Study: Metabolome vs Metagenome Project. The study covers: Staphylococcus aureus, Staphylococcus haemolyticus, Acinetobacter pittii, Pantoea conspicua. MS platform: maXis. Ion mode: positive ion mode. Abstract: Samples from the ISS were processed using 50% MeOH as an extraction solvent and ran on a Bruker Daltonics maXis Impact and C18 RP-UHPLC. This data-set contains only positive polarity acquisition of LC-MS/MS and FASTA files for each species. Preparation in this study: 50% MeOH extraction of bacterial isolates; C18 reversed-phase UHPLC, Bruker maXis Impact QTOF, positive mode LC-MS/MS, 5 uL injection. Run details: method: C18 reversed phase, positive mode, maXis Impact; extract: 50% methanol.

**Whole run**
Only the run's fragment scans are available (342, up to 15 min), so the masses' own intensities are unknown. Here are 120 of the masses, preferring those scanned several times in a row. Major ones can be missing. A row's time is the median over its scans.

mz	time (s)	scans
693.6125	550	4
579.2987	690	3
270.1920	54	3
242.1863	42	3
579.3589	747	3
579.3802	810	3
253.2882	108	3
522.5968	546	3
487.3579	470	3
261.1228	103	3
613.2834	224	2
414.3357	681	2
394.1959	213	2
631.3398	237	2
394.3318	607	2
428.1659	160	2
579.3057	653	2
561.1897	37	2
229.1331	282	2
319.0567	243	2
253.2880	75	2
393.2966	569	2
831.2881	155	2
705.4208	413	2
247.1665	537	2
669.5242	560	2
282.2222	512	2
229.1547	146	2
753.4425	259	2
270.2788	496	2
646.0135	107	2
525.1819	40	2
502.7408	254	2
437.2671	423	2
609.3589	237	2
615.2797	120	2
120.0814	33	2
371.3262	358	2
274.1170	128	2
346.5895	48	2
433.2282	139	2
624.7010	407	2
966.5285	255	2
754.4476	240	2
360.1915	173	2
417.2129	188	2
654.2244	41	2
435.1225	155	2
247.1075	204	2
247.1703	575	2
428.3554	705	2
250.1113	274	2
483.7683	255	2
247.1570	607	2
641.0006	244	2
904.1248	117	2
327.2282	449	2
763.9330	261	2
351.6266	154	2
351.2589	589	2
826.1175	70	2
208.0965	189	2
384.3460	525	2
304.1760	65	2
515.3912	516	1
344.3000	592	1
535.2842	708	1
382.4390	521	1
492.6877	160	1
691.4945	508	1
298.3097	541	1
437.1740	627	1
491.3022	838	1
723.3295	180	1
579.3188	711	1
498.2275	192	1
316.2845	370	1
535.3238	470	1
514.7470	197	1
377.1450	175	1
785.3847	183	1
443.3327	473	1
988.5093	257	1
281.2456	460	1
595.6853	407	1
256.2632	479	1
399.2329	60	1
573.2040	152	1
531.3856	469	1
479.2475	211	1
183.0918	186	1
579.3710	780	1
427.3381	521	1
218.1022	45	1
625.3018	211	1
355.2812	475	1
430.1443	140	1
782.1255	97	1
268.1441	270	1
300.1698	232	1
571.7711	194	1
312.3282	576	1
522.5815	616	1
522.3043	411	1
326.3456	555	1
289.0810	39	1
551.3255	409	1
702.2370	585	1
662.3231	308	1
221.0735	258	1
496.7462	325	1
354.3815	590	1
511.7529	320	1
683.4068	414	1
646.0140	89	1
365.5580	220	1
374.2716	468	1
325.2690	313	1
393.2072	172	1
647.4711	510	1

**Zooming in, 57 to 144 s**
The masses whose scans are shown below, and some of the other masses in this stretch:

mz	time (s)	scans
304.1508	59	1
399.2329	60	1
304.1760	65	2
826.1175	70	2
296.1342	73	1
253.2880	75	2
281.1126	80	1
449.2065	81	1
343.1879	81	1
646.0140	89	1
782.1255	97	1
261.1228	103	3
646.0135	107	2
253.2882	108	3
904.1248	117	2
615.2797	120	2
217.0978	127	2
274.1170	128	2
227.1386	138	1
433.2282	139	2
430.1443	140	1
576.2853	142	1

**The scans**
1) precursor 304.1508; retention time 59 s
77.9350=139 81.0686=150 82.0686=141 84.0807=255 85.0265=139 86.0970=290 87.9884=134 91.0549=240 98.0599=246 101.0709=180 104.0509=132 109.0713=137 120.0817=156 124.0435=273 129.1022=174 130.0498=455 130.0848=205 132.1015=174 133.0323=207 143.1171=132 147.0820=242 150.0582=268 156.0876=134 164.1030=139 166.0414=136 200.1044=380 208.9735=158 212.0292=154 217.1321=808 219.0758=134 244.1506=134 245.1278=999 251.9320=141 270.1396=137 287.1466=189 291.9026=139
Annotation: Tentative composition C12H22N3O6+. A better scan would help confirm this.

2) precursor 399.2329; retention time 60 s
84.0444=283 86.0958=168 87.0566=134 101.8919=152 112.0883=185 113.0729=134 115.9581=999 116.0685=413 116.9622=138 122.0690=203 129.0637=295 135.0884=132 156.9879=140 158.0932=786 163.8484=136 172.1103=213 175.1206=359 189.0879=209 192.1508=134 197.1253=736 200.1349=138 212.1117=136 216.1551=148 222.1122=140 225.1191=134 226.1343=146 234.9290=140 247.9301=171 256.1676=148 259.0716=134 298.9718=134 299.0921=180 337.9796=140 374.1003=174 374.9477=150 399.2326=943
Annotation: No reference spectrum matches. No confident formula. Low-mass fragments fit 86.0958 C5H12N+, 84.0444 C4H6NO+. Commonly read as 86.0958 (leucine or isoleucine immonium), 84.0444 (glutamate or glutamine fragment), though other structures fit.

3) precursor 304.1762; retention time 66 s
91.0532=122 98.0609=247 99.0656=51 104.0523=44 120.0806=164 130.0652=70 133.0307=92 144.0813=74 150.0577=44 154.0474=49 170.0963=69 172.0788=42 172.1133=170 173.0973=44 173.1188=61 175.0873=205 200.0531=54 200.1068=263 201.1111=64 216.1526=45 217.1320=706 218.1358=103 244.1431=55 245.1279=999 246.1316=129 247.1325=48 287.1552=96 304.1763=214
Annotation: [M+H]+ of C15H21N5O2; probably N=C(N)NCCCC1NC(=O)C(Cc2ccccc2)NC1=O or a near isomer. Likely class: Carboxylic acids and derivatives.
Peak formulas, by exact mass:
  91.0532 C7H7+
  98.0609 C5H8NO+
  120.0806 C8H10N+
  130.0652 C9H8N+
  144.0813 C10H10N+
  170.0963 C12H12N+
  175.0873 C10H11N2O+
  200.1068 C13H14NO+
  244.1431 C14H18N3O+ (loss of CH4N2O)
  245.1279 C14H17N2O2+ (loss of CH5N3)
  304.1763 precursor

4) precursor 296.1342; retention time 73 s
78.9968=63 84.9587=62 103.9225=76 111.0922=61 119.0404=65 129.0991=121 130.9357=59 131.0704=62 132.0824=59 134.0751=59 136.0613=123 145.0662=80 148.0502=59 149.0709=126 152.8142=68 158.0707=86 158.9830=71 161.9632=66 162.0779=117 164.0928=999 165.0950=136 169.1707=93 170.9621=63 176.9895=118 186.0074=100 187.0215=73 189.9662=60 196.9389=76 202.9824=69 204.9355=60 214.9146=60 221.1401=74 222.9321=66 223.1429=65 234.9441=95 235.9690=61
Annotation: [M+H]+ of C12H17N5O4; a weak lead is n6-ethyladenosine, CCNc1ncnc2c1ncn2C1OC(CO)C(O)C1O or something close to it. A better scan would help confirm this.
Peak formulas, by exact mass:
  111.0922 C6H11N2+
  131.0704 C6H11O3+
  136.0613 C5H6N5+
  148.0502 C7H6N3O+
  149.0709 C8H9N2O+
  158.0707 C9H8N3+
  162.0779 C7H8N5+
  164.0928 C7H10N5+
  221.1401 C11H17N4O+ (loss of CHNO3)
Possible structures for C12H17N5O4 [M+H]+ (probability):
  n6-ethyladenosine, CCNc1ncnc2c1ncn2C1OC(CO)C(O)C1O: 0.41
  not listed: 0.59

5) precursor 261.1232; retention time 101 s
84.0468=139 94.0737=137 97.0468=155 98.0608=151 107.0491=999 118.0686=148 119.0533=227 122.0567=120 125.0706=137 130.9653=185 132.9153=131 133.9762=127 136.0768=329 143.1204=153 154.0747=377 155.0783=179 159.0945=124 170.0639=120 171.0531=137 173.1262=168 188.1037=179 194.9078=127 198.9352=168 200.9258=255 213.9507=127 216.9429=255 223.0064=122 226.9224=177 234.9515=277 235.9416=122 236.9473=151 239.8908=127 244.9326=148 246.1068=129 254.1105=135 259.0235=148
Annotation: [M+H]+ of C14H16N2O3; a weak lead is cyclo(tyrosyl-prolyl), O=C1NC(Cc2ccc(O)cc2)C(=O)N2CCCC12 or something close to it. Some main peaks are unassigned, so the spectrum may be mixed.

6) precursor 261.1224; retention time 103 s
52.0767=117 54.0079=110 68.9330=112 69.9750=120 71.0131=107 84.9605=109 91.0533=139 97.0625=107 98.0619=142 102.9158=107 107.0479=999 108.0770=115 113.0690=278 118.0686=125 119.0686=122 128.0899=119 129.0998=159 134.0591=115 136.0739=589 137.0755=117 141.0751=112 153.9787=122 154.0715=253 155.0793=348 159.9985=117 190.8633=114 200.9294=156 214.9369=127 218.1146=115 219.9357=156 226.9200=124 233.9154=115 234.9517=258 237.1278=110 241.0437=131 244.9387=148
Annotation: Tentative composition C14H17N2O3+. Some main peaks are unassigned, so the spectrum may be mixed.

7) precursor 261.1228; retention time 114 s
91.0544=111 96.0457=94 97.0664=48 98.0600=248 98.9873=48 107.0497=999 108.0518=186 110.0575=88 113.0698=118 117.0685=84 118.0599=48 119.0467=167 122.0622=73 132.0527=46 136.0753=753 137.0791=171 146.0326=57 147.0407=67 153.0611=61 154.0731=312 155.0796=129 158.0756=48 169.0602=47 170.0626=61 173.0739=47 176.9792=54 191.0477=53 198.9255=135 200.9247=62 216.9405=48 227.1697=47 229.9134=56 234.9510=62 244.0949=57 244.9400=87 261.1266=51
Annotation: [M+H]+ of C14H16N2O3; a weak lead is cyclo(tyrosyl-prolyl), O=C1NC(Cc2ccc(O)cc2)C(=O)N2CCCC12 or something close to it. A better scan would help confirm this.
Peak formulas, by exact mass:
  91.0544 C7H7+
  98.0600 C5H8NO+
  107.0497 C7H7O+
  113.0698 C5H9N2O+
  136.0753 C8H10NO+
  154.0731 C7H10N2O2+•
  169.0602 C7H9N2O3+ (loss of C7H8)
Possible structures for C14H16N2O3 [M+H]+ (probability):
  cyclo(tyrosyl-prolyl), O=C1NC(Cc2ccc(O)cc2)C(=O)N2CCCC12: 0.25
  not listed: 0.75

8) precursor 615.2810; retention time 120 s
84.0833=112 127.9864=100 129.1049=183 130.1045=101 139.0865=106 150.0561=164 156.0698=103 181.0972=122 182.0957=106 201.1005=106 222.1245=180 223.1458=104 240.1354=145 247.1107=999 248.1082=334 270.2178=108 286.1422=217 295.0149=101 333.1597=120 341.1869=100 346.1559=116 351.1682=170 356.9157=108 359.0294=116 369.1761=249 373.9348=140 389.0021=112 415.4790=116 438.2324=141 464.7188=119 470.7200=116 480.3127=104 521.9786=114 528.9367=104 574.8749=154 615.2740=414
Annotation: C26H43N6O9S+; most likely C26H42N6O9S as [M+H]+. No structure assigned. A better scan would help confirm this.
Peak formulas, by exact mass:
  139.0865 C7H11N2O+
  181.0972 C9H13N2O2+
  270.2178 C14H28N3O2+
  351.1682 C13H27N4O5S+
  359.0294 C11H11N4O8S+
  369.1761 C16H25N4O6+
  615.2740 precursor
Possible structures for C26H42N6O9S [M+H]+ (probability):
  CSCCC(NC(=O)C1CCCN1C(=O)C(CCC(=O)O)NC(=O)C(CCCCN)NC(=O)C1CCC(=O)N1)C(=O)O (in silico): 0.17
  not listed: 0.83

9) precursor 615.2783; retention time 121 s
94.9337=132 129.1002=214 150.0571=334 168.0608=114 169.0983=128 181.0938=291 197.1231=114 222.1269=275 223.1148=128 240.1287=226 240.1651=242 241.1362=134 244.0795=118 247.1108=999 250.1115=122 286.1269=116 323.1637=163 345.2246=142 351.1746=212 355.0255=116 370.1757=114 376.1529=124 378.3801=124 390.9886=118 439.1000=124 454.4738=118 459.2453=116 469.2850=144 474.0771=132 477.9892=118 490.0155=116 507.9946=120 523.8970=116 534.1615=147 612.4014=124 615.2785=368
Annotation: Tentative composition C26H43N6O9S+. A better scan would help confirm this.
Peak formulas, by exact mass:
  168.0608 C3H10N3O5+
  181.0938 C4H13N4O4+
  241.1362 C12H21N2OS+
  244.0795 C14H14NOS+
  355.0255 C10H7N6O9+
  615.2785 precursor
Possible structures for C26H42N6O9S [M+H]+ (probability):
  CSCCC(NC(=O)C1CCCN1C(=O)C(CCC(=O)O)NC(=O)C(CCCCN)NC(=O)C1CCC(=O)N1)C(=O)O (in silico): 0.12
  not listed: 0.88

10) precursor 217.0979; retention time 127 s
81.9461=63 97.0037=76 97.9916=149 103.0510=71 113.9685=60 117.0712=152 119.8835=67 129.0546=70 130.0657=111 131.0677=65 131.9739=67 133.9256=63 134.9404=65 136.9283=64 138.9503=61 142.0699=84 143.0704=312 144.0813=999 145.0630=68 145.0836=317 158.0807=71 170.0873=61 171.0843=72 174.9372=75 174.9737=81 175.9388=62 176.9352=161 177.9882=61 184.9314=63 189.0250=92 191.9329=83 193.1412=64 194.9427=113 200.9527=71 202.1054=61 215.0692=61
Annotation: Tentative composition C12H13N2O2+.

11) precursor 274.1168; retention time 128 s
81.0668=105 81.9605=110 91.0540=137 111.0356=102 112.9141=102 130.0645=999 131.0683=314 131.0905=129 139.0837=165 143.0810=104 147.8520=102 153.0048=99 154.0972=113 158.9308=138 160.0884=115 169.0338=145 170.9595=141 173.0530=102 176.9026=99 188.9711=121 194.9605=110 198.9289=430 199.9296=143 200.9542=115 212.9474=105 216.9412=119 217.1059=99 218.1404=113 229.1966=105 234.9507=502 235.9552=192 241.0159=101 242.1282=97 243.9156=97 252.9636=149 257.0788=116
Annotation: Tentative composition C14H16N3O3+. A better scan would help confirm this. Some main peaks are unassigned, so the spectrum may be mixed.

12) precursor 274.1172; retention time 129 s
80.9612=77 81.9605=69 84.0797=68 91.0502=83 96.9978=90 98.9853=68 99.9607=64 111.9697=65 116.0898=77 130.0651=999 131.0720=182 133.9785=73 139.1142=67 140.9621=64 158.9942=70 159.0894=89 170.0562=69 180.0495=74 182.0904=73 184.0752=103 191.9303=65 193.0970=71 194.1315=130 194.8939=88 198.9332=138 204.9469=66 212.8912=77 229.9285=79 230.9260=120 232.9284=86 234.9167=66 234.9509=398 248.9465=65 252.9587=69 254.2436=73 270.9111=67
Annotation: Tentative composition C14H16N3O3+. A better scan would help confirm this.
Peak formulas, by exact mass:
  91.0502 C2H7N2O2+
  130.0651 C9H8N+
  131.0720 C9H9N+•
  170.0562 C6H8N3O3+
  184.0752 C12H10NO+ (loss of C2H6N2O2)
  193.0970 C10H13N2O2+ (loss of C4H3NO)

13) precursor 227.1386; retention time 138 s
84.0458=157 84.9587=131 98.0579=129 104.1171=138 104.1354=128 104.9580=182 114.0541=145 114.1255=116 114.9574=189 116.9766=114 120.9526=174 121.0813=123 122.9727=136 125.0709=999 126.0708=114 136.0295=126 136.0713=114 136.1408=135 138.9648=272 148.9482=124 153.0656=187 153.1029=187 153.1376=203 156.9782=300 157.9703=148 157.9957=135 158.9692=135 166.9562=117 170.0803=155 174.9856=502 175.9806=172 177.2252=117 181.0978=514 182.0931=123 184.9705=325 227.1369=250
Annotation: Ion formula C11H19N2O3+; adduct and structure open. A better scan would help confirm this. Some main peaks are unassigned, so the spectrum may be mixed.

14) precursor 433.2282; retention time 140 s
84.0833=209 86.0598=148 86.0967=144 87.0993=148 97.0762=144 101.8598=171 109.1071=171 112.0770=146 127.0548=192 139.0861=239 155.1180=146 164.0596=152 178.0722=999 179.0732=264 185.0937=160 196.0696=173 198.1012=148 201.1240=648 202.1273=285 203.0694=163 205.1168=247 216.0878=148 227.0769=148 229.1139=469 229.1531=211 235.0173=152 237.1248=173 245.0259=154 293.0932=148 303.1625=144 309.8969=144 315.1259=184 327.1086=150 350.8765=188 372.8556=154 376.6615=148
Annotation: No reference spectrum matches. No confident formula. Low-mass fragments fit 155.1180 C8H15N2O+, 127.0548 C10H7+, 97.0762 C5H9N2+, 86.0967 C5H12N+, 86.0598 C4H8NO+.

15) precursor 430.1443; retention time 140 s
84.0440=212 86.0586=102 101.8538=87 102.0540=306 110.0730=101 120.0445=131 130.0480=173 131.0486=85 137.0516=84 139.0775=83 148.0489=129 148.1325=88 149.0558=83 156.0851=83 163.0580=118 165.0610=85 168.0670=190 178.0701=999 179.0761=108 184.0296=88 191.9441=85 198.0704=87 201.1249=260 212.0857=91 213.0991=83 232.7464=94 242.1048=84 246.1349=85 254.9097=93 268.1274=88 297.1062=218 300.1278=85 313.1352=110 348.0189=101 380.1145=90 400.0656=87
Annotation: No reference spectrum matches. No confident formula. Low-mass fragments fit 148.1325 C7H18NO2+, 102.0540 C4H8NO2+, 84.0440 C4H6NO+. Commonly read as 84.0440 (glutamate or glutamine fragment), though other structures fit.

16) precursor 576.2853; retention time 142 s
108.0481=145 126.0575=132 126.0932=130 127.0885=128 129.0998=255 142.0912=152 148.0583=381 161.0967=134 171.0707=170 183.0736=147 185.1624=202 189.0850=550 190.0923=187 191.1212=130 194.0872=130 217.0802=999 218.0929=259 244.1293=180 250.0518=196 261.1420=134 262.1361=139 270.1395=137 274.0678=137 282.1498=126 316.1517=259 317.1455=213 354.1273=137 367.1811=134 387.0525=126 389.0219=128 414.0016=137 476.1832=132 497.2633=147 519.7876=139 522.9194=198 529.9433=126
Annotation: Tentative composition C24H42N5O11+. A better scan would help confirm this.
Peak formulas, by exact mass:
  161.0967 C11H13O+
  190.0923 C5H12N5O3+
  217.0802 C6H11N5O4+•
  218.0929 C11H12N3O2+
  244.1293 C10H18N3O4+
  250.0518 C3H12N3O10+
  262.1361 C19H18O+•
  270.1395 C7H20N5O6+
  282.1498 C18H20NO2+
  367.1811 C13H27N4O8+
Possible structures for C24H41N5O11 [M+H]+ (probability):
  CC(C)CC(NC(=O)C(NC(=O)C(NC(=O)C(N)CC(=O)O)C(C)O)C(C)C)C(=O)NC(CCC(=O)O)C(=O)O: 0.12
  not listed: 0.88

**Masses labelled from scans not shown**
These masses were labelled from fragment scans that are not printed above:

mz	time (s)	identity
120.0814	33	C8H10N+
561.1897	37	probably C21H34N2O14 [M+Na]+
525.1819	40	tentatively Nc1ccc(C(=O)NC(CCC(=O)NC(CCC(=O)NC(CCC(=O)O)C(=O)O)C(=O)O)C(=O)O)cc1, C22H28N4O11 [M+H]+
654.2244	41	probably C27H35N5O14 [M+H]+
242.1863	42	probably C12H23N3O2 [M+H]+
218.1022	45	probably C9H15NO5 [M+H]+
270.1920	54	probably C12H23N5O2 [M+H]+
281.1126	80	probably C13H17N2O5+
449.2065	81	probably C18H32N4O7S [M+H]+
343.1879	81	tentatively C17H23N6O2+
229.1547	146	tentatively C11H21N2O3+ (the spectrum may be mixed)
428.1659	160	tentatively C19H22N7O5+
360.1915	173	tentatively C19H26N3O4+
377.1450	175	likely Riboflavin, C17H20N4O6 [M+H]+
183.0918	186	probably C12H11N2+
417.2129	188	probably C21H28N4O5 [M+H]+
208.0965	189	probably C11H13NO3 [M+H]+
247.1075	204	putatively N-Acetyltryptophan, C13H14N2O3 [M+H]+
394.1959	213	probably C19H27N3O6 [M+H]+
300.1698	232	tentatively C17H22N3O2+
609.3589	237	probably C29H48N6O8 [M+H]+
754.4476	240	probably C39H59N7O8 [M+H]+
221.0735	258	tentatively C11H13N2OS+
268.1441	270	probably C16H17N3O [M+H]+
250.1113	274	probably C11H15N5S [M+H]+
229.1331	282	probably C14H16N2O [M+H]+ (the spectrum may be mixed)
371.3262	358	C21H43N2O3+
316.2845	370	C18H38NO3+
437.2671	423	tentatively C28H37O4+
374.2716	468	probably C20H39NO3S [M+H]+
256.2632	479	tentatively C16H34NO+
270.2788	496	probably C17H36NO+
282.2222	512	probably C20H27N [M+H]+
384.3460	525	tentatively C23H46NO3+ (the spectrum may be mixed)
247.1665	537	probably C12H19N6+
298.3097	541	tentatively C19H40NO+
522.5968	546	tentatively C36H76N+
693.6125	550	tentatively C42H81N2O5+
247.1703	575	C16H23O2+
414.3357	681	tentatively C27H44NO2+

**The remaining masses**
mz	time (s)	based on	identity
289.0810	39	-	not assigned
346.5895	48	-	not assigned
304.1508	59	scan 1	tentatively C12H22N3O6+
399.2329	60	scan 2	not assigned
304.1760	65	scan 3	likely N=C(N)NCCCC1NC(=O)C(Cc2ccccc2)NC1=O or an isomer, C15H21N5O2 [M+H]+
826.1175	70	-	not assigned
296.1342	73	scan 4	tentatively n6-ethyladenosine or an isomer, C12H17N5O4 [M+H]+
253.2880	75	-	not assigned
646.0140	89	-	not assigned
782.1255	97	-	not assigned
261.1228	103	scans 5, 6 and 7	tentatively cyclo(tyrosyl-prolyl) or an isomer, C14H16N2O3 [M+H]+ (the spectrum may be mixed)
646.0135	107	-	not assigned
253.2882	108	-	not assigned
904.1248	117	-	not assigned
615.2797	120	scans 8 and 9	probably C26H42N6O9S [M+H]+
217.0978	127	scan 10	tentatively C12H13N2O2+
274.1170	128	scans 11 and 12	tentatively C14H16N3O3+ (the spectrum may be mixed)
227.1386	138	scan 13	probably C11H19N2O3+ (the spectrum may be mixed)
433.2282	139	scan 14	not assigned
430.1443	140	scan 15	not assigned
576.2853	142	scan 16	tentatively C24H42N5O11+
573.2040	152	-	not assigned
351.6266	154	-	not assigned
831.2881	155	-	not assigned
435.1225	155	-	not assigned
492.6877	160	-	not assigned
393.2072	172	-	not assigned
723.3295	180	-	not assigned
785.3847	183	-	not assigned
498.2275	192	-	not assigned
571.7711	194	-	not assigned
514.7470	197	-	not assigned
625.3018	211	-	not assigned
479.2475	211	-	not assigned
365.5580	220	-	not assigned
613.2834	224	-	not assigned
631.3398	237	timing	probably [M+Na]+ of the molecule that gives 609.3589 (C29H48N6O8)
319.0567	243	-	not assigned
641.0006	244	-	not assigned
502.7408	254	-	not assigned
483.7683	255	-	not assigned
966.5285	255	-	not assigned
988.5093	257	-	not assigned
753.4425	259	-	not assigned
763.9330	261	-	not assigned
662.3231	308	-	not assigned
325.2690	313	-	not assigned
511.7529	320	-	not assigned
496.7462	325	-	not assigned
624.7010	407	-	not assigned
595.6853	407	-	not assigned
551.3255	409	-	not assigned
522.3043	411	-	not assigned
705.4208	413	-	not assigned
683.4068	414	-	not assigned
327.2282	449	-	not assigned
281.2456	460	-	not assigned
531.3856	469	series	likely an ethoxylated polymer, in a series 44.026 Da apart in neutral mass
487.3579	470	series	likely an ethoxylated polymer, in a series 44.026 Da apart in neutral mass
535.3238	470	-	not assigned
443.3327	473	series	likely an ethoxylated polymer, in a series 44.026 Da apart in neutral mass
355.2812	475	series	likely an ethoxylated polymer, in a series 44.026 Da apart in neutral mass
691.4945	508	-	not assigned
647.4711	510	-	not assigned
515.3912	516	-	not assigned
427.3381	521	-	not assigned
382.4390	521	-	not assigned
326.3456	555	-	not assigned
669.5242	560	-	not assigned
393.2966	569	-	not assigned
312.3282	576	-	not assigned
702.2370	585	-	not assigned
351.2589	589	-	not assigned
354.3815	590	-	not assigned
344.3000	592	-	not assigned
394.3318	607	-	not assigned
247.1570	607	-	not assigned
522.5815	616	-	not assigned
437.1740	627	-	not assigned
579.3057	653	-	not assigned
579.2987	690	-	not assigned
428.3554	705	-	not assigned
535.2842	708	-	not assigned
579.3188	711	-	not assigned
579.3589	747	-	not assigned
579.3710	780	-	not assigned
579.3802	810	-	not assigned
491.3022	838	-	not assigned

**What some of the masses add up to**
- At 237 s, 2 masses probably come from one molecule, C29H48N6O8: 609.3589 [M+H]+ and 631.3398 [M+Na]+.